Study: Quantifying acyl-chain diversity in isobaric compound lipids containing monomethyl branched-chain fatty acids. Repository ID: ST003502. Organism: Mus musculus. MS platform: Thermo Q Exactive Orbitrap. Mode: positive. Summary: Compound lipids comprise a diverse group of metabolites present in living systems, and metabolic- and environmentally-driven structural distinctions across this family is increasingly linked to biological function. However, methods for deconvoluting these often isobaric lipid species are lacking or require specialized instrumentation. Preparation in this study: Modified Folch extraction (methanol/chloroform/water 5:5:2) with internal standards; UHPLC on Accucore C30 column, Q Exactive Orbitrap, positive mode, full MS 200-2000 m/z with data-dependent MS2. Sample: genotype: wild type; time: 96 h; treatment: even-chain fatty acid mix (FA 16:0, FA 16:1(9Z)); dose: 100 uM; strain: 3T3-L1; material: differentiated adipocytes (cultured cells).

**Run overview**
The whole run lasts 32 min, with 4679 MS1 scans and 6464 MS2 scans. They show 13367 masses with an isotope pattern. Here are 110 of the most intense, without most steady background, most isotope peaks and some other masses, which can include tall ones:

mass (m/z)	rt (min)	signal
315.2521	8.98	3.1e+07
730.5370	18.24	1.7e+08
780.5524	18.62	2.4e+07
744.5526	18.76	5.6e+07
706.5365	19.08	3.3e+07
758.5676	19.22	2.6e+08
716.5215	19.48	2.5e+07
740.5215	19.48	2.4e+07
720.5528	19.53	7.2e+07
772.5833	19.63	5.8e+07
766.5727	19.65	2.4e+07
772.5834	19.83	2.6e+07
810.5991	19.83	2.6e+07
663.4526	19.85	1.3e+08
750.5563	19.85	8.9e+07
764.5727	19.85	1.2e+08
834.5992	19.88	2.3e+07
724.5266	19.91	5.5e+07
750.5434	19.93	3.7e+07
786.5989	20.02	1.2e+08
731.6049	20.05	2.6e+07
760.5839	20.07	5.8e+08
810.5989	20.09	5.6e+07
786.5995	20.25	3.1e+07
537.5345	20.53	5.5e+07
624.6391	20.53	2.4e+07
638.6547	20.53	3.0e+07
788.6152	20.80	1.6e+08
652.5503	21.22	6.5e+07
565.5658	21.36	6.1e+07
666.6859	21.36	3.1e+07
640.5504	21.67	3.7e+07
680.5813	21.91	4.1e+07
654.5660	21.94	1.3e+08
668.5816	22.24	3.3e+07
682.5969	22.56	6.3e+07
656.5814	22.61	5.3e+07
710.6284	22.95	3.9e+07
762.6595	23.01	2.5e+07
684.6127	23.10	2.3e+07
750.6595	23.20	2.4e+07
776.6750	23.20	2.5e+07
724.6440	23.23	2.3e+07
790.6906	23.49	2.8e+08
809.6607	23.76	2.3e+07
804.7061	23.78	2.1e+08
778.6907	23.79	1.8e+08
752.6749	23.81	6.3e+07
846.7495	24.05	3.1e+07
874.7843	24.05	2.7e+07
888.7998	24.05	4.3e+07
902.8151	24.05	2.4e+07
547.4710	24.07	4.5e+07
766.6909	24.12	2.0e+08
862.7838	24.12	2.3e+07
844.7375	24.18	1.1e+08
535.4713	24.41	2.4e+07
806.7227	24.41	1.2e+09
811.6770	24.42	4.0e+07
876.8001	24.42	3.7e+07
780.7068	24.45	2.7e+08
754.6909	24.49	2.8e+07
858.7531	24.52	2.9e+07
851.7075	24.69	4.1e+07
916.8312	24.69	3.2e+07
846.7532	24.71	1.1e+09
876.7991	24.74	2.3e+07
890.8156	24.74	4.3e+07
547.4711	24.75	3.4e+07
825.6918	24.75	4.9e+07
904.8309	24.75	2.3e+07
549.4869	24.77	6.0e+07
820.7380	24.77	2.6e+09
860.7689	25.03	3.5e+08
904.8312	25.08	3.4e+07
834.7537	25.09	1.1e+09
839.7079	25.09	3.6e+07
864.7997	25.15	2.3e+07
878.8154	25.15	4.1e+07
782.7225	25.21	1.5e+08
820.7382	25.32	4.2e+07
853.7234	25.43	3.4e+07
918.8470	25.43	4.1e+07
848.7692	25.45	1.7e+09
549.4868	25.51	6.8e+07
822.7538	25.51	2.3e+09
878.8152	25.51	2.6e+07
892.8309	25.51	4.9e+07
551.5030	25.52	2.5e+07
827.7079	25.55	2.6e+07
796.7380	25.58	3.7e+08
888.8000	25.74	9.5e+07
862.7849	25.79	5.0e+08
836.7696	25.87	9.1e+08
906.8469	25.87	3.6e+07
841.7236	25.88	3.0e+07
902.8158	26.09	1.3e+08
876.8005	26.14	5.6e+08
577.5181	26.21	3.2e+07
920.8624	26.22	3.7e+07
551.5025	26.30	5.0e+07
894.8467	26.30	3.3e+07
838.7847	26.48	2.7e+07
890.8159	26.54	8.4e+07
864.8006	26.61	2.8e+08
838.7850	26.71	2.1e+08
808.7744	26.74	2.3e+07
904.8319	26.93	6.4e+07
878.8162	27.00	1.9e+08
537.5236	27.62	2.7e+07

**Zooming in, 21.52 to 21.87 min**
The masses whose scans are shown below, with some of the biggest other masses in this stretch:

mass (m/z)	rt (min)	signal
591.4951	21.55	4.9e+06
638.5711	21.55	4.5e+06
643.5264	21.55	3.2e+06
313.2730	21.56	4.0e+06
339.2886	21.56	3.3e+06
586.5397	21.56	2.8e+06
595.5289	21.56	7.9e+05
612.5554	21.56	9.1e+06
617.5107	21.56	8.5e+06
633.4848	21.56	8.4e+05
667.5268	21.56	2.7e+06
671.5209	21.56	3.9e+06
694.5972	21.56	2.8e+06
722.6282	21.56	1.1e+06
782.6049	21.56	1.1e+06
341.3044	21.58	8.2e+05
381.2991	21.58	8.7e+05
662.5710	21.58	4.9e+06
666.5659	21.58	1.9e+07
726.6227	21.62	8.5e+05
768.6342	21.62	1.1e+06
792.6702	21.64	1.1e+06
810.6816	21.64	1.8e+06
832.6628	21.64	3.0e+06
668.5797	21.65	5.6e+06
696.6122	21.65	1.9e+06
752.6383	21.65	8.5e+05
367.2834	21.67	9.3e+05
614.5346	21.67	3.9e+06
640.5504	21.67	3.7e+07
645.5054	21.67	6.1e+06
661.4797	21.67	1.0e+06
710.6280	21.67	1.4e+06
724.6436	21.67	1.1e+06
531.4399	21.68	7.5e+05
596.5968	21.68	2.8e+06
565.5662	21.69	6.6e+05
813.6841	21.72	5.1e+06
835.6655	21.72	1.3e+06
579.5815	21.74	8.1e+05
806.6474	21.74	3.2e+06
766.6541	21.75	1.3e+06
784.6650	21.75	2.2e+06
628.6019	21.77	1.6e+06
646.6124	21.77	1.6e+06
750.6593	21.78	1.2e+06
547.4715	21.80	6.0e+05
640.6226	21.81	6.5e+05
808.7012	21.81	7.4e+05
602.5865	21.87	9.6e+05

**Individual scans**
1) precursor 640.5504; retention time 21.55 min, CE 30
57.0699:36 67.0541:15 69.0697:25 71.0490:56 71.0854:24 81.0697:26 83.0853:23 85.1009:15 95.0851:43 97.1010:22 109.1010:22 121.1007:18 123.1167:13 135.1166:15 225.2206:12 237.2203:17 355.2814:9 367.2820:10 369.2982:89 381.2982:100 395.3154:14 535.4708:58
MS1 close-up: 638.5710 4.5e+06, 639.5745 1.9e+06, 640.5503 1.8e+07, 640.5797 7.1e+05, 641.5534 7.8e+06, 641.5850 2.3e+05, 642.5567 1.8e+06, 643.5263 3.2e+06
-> Best ion formula, uncertain: C38H74NO6+.
Assigned peaks: 57.0699 C4H9+ | 67.0541 C5H7+ | 69.0697 C5H9+ | 71.0490 C4H7O+ | 71.0854 C5H11+ | 81.0697 C6H9+ | 83.0853 C6H11+ | 85.1009 C6H13+ | 95.0851 C7H11+ | 97.1010 C7H13+ | 109.1010 C8H13+ | 121.1007 C9H13+ | 123.1167 C9H15+ | 135.1166 C10H15+ | 225.2206 C15H29O+ | 237.2203 C16H29O+ | 369.2982 C22H41O4+ | 381.2982 C23H41O4+ | 395.3154 C24H43O4+ | 535.4708 C34H63O4+

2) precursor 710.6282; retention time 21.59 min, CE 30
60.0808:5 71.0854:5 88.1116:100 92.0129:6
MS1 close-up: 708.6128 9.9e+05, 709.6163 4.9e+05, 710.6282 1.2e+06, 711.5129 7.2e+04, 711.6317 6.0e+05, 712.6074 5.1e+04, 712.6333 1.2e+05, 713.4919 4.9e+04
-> Formula only (level 4): ion C43H84NO6+; adduct uncertain.
Assigned peaks: 71.0854 C5H11+

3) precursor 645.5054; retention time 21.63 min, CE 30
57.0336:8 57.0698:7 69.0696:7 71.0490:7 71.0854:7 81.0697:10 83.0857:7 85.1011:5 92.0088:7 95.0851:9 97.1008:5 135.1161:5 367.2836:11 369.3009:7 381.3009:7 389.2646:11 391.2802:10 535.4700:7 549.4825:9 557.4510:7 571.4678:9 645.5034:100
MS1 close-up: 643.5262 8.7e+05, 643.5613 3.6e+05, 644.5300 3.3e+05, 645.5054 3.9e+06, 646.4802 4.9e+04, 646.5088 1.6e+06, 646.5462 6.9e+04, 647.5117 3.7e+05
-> Elutes with scan 1, and together they fit one molecule, C38H70O6, as [M+NH4]+ there and [M+Na]+ here. That would make the ion C38H70NaO6+.
Assigned peaks: 57.0336 C3H5O+ | 57.0698 C4H9+ | 69.0696 C5H9+ | 71.0490 C4H7O+ | 71.0854 C5H11+ | 81.0697 C6H9+ | 83.0857 C6H11+ | 85.1011 C6H13+ | 95.0851 C7H11+ | 97.1008 C7H13+ | 135.1161 C10H15+ | 367.2836 C22H39O4+ | 389.2646 C22H38NaO4+ | 391.2802 C22H40NaO4+ | 549.4825 C33H66NaO4+ loss of C5H4O2 | 557.4510 C34H62NaO4+ loss of C4H8O2 | 571.4678 C35H64NaO4+ loss of C3H6O2 | 645.5034 C38H70NaO6+ (precursor)

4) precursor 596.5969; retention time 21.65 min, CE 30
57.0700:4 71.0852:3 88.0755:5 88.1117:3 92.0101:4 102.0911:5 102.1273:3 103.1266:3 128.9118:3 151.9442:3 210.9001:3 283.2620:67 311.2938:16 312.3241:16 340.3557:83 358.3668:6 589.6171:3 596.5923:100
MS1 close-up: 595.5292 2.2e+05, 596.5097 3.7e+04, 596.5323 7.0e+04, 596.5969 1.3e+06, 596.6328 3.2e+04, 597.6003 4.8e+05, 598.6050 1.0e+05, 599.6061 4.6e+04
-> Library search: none. Formula candidates: C38H78NO3+ 0.90. Top candidate: [M+H]+ of C38H77NO3. If C38H78NO3+: assigned product ions: 358.3668 C22H48NO2+, 340.3557 C22H46NO+, 311.2938 C20H39O2+, 283.2620 C18H35O2+, 102.0911 C5H12NO+, 88.0755 C4H10NO+, 57.0700 C4H9+.

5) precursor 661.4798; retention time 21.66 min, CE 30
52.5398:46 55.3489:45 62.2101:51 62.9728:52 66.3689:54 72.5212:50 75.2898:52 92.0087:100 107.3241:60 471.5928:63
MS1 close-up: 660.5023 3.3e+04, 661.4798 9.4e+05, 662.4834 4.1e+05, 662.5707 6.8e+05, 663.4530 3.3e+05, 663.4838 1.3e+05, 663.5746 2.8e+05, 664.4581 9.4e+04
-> Elutes with scan 1, and the two masses fit one molecule, C38H70O6, as [M+NH4]+ there and [M+K]+ here. The ion is then C38H70KO6+.

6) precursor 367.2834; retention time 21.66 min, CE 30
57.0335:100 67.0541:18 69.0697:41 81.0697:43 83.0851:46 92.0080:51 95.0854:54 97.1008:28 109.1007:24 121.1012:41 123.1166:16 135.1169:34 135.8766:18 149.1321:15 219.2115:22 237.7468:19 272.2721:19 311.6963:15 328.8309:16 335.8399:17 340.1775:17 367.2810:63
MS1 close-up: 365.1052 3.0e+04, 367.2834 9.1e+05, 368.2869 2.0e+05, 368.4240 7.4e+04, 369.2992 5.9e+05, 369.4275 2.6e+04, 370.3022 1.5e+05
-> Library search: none. Formula: undetermined. Low-mass fragments fit 149.1321 C11H17+, 135.1169 C10H15+, 123.1166 C9H15+, 121.1012 C9H13+, 109.1007 C8H13+, 97.1008 C7H13+, 95.0854 C7H11+, 83.0851 C6H11+, 81.0697 C6H9+, 69.0697 C5H9+, 67.0541 C5H7+, 57.0335 C3H5O+.

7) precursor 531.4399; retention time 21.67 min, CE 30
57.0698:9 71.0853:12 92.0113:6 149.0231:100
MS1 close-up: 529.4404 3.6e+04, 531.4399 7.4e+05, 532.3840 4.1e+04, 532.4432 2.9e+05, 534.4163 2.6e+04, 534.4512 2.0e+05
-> Best ion formula, uncertain: C34H59O4+. Confidence 0.85. Class: Benzene and substituted derivatives. This scan alone may not settle the call.
Assigned peaks: 57.0698 C4H9+ | 71.0853 C5H11+ | 149.0231 C8H5O3+

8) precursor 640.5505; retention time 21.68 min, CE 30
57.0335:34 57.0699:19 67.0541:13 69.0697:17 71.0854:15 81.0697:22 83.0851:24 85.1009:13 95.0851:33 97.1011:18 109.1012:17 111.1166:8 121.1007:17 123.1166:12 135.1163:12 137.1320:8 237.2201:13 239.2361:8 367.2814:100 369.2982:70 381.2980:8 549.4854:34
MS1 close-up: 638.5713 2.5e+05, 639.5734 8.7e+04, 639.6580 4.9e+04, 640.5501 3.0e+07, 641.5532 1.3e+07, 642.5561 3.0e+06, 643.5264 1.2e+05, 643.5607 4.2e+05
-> Composition C38H74NO6+; not identified further. Confidence 0.93. Class: Glycerolipids.
Assigned peaks: 57.0335 C3H5O+ | 57.0699 C4H9+ | 67.0541 C5H7+ | 69.0697 C5H9+ | 71.0854 C5H11+ | 81.0697 C6H9+ | 83.0851 C6H11+ | 85.1009 C6H13+ | 95.0851 C7H11+ | 97.1011 C7H13+ | 109.1012 C8H13+ | 111.1166 C8H15+ | 121.1007 C9H13+ | 123.1166 C9H15+ | 135.1163 C10H15+ | 137.1320 C10H17+ | 237.2201 C16H29O+ | 239.2361 C16H31O+ | 369.2982 C22H41O4+ | 381.2980 C23H41O4+ | 549.4854 C35H65O4+ loss of C3H9NO2

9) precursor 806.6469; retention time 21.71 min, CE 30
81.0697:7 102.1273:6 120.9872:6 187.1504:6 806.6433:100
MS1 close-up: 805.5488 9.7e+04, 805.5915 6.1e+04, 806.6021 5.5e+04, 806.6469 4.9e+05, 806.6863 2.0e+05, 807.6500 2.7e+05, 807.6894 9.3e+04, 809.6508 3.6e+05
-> Composition C46H89NNaO8+; not identified further. Another ion of the same compound would help confirm this.

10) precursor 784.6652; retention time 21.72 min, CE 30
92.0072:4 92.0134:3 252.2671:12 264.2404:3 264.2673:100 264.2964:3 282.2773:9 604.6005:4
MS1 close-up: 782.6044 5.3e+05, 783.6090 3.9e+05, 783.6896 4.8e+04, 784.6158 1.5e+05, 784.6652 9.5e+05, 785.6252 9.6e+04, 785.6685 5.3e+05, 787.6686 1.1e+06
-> [M+H]+ of HexCer 18:1;O2/22:0, C46H89NO8 (rule-based lipid annotation).
Assigned peaks: 252.2671 C17H34N+ | 264.2673 C18H34N+

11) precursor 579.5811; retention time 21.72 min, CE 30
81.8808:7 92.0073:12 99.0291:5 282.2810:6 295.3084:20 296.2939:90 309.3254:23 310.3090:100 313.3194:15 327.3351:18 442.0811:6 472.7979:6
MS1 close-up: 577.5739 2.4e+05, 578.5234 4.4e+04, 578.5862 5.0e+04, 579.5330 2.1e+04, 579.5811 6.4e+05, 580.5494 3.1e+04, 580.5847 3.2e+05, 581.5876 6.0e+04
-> [M+H]+ of C37H74N2O2; probably N-[2-(heptadecanoylamino)ethyl]octadecanamide, CCCCCCCCCCCCCCCCCC(=O)NCCNC(=O)CCCCCCCCCCCCCCCC or a near isomer. Confidence 0.74. Class: Fatty Acyls.
Assigned peaks: 296.2939 C19H38NO+ | 309.3254 C20H41N2+ | 310.3090 C20H40NO+ | 327.3351 C20H43N2O+

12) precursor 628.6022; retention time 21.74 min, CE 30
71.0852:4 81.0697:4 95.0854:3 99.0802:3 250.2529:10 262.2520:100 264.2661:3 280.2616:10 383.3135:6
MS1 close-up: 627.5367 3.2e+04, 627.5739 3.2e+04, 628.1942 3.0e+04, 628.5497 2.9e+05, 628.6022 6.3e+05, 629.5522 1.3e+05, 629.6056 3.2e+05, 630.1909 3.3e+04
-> A weak lead: Cer 42:3;O2, C42H79NO3, [M+H-H2O]+. Confidence 0.55.
Assigned peaks: 71.0852 C5H11+ | 250.2529 C17H32N+ | 262.2520 C18H32N+

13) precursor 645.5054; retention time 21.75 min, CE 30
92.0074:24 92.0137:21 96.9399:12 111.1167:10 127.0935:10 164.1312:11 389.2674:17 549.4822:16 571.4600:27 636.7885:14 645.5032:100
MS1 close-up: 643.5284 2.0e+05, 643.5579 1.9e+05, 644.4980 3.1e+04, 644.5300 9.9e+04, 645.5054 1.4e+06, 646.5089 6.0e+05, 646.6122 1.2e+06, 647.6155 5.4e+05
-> Elutes with scan 1, and together they fit one molecule, C38H70O6, as [M+NH4]+ there and [M+Na]+ here. That would make the ion C38H70NaO6+.

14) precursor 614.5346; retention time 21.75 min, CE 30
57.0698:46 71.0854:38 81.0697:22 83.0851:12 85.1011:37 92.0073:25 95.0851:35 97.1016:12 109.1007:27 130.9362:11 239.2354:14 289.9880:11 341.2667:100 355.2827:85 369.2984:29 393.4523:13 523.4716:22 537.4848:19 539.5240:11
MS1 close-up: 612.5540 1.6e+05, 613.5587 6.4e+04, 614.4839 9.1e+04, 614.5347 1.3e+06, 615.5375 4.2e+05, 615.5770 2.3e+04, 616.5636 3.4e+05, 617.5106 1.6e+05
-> Best ion formula, uncertain: C36H72NO6+.
Assigned peaks: 57.0698 C4H9+ | 71.0854 C5H11+ | 81.0697 C6H9+ | 83.0851 C6H11+ | 85.1011 C6H13+ | 95.0851 C7H11+ | 97.1016 C7H13+ | 109.1007 C8H13+ | 239.2354 C16H31O+ | 341.2667 C20H37O4+ | 355.2827 C21H39O4+ | 369.2984 C22H41O4+ | 523.4716 C33H63O4+ loss of C3H9NO2 | 537.4848 C34H65O4+ loss of C2H7NO2

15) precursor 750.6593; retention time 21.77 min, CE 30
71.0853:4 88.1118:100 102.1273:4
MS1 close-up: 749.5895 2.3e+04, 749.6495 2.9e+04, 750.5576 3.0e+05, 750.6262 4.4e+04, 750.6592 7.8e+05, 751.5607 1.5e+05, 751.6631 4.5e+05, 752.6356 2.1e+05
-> Best ion formula, uncertain: C46H88NO6+. Confidence 0.56.
Assigned peaks: 71.0853 C5H11+

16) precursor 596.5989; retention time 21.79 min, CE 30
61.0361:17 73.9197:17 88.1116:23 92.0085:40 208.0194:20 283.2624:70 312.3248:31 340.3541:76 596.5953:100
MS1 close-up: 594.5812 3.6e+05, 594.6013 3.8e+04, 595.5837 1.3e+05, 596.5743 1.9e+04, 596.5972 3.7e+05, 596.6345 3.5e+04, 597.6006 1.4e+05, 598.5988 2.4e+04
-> Composition C38H78NO3+; not identified further. This scan alone may not settle the call.

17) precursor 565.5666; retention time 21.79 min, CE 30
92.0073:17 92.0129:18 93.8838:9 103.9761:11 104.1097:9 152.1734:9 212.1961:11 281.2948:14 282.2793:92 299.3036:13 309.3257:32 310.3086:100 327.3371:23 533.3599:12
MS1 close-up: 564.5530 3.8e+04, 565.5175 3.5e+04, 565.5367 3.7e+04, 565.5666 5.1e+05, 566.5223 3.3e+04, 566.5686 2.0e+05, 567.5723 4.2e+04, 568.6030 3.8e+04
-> Composition C36H73N2O2+; not identified further.

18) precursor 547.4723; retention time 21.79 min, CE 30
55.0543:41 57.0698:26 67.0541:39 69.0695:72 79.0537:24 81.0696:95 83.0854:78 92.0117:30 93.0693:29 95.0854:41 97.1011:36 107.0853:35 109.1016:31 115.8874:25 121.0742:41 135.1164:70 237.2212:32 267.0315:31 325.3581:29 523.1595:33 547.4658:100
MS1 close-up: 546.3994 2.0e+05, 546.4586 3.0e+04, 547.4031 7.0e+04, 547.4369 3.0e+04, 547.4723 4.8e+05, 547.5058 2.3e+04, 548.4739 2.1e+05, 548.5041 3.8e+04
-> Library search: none. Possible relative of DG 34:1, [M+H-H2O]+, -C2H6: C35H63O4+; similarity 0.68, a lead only. Formula candidates: C35H63O4+ 0.54. If C35H63O4+: peaks explained: 237.2212 C16H29O+, 135.1164 C10H15+, 109.1016 C8H13+, 107.0853 C8H11+, 97.1011 C7H13+, 95.0854 C7H11+, 93.0693 C7H9+, 83.0854 C6H11+, 81.0696 C6H9+, 79.0537 C6H7+, 69.0695 C5H9+, 67.0541 C5H7+, 57.0698 C4H9+, 55.0543 C4H7+.

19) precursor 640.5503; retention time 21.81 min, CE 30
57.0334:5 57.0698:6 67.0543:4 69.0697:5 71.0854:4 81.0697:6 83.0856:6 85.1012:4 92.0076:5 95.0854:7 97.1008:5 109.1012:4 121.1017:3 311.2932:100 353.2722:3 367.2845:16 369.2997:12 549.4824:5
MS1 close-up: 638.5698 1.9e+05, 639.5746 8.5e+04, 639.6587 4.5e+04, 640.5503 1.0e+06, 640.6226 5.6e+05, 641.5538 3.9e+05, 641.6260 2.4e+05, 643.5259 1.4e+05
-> Best ion formula, uncertain: C38H74NO6+.
Assigned peaks: 57.0334 C3H5O+ | 57.0698 C4H9+ | 67.0543 C5H7+ | 69.0697 C5H9+ | 81.0697 C6H9+ | 83.0856 C6H11+ | 95.0854 C7H11+ | 97.1008 C7H13+ | 311.2932 C20H39O2+ | 367.2845 C22H39O4+ | 369.2997 C22H41O4+

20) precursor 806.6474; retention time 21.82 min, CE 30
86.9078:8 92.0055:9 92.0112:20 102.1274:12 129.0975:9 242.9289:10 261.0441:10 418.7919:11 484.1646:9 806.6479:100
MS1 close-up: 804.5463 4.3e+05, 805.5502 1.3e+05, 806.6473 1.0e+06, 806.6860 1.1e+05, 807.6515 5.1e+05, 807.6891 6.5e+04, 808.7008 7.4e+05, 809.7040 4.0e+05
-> Appears at about the same time as scan 10, and the two masses fit one molecule, C46H89NO8, as [M+H]+ there and [M+Na]+ here. The ion is then C46H89NNaO8+.

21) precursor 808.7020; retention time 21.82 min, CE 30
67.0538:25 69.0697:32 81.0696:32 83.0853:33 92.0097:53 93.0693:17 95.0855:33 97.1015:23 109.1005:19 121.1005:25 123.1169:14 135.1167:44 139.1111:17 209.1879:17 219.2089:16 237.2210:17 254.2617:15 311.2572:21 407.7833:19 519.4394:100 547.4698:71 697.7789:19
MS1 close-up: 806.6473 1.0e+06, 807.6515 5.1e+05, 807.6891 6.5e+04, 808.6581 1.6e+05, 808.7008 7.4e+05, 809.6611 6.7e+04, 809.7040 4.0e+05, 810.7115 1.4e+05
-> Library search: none. Formula: undetermined. Low-mass fragments fit 139.1111 C9H15O+, 135.1167 C10H15+, 123.1169 C9H15+, 121.1005 C9H13+, 109.1005 C8H13+, 95.0855 C7H11+, 93.0693 C7H9+, 83.0853 C6H11+, 81.0696 C6H9+, 69.0697 C5H9+, 67.0538 C5H7+.

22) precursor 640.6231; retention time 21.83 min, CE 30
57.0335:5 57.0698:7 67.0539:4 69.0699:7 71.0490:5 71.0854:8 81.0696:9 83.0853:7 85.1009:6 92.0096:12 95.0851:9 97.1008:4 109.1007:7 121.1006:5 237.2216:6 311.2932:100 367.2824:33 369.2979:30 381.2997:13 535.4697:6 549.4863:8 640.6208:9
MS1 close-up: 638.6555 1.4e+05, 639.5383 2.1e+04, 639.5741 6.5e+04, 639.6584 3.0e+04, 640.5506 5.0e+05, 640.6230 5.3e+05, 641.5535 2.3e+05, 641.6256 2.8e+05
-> Best ion formula, uncertain: C40H82NO4+.
Assigned peaks: 57.0335 C3H5O+ | 57.0698 C4H9+ | 67.0539 C5H7+ | 69.0699 C5H9+ | 71.0490 C4H7O+ | 71.0854 C5H11+ | 81.0696 C6H9+ | 83.0853 C6H11+ | 85.1009 C6H13+ | 95.0851 C7H11+ | 97.1008 C7H13+ | 109.1007 C8H13+ | 121.1006 C9H13+ | 237.2216 C16H29O+ | 311.2932 C20H39O2+ | 640.6208 C40H82NO4+ (precursor)

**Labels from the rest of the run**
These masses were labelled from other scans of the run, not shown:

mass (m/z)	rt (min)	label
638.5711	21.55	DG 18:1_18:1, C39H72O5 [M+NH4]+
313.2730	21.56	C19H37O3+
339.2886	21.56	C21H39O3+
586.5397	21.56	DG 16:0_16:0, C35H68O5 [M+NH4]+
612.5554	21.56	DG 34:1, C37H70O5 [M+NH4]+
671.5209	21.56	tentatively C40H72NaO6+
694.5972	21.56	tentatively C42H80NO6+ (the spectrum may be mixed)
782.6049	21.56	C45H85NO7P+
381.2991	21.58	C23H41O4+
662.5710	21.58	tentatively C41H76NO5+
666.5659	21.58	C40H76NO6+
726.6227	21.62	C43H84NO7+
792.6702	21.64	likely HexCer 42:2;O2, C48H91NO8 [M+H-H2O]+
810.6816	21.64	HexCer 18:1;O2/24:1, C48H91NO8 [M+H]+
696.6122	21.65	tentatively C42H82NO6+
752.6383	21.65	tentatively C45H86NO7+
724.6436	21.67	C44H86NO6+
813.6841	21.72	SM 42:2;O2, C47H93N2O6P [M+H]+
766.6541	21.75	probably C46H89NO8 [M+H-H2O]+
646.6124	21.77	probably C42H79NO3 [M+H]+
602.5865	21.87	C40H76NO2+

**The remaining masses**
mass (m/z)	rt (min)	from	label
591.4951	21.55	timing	probably [M+Na]+ of the molecule that gives 586.5397 (DG 16:0_16:0)
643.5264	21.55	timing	probably [M+Na]+ of the molecule that gives 638.5711 (DG 18:1_18:1)
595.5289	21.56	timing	probably [M+H]+ of the molecule that gives 612.5554 (DG 34:1)
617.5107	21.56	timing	probably [M+Na]+ of the molecule that gives 612.5554 (DG 34:1)
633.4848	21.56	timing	probably [M+K]+ of the molecule that gives 612.5554 (DG 34:1)
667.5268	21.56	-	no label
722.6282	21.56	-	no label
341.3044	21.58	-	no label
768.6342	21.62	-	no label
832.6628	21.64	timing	probably [M+Na]+ of the molecule that gives 810.6816 (HexCer 18:1;O2/24:1)
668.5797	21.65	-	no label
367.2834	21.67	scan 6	no label
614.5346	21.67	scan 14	tentatively C36H72NO6+
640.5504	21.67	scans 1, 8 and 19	tentatively C38H74NO6+, which with 645.5054 and 661.4797 fits [M+NH4]+ of C38H70O6
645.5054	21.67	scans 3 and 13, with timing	probably [M+Na]+ of the molecule that gives 640.5504 (tentatively C38H70O6)
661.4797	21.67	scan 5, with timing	probably [M+K]+ of the molecule that gives 640.5504 (tentatively C38H70O6)
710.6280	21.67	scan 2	C43H84NO6+
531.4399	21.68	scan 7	tentatively C34H59O4+
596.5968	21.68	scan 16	probably C38H78NO3+
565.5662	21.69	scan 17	probably C36H73N2O2+
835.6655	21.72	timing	probably [M+Na]+ of the molecule that gives 813.6841 (SM 42:2;O2)
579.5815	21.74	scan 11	likely N-[2-(heptadecanoylamino)ethyl]octadecanamide or an isomer, C37H74N2O2 [M+H]+, usually a lab contaminant
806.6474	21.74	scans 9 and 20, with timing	probably [M+Na]+ of the molecule that gives 784.6650 (HexCer 18:1;O2/22:0)
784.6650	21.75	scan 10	HexCer 18:1;O2/22:0, C46H89NO8 [M+H]+
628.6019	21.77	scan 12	tentatively Cer 42:3;O2, C42H79NO3 [M+H-H2O]+
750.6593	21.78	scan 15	tentatively C46H88NO6+
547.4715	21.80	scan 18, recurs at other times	no label (perhaps background, or a peak's tail)
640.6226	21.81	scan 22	tentatively C40H82NO4+
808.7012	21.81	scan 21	no label

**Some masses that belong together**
- At 21.55 min, 2 masses probably come from one molecule, DG 18:1_18:1 (C39H72O5): 638.5711 [M+NH4]+ and 643.5264 [M+Na]+.
- At 21.56 min, 4 masses probably come from one molecule, DG 34:1 (C37H70O5): 612.5554 [M+NH4]+, 595.5289 [M+H]+, 617.5107 [M+Na]+ and 633.4848 [M+K]+.
- At 21.56 min, 2 masses probably come from one molecule, DG 16:0_16:0 (C35H68O5): 586.5397 [M+NH4]+ and 591.4951 [M+Na]+.
- At 21.64 min, 2 masses probably come from one molecule, HexCer 18:1;O2/24:1 (C48H91NO8): 810.6816 [M+H]+ and 832.6628 [M+Na]+.
- At 21.67 min, 3 masses probably come from one molecule, C38H70O6: 640.5504 [M+NH4]+, 645.5054 [M+Na]+ and 661.4797 [M+K]+.
- At 21.72 min, 2 masses probably come from one molecule, SM 42:2;O2 (C47H93N2O6P): 813.6841 [M+H]+ and 835.6655 [M+Na]+.
- At 21.75 min, 2 masses probably come from one molecule, HexCer 18:1;O2/22:0 (C46H89NO8): 784.6650 [M+H]+ and 806.6474 [M+Na]+.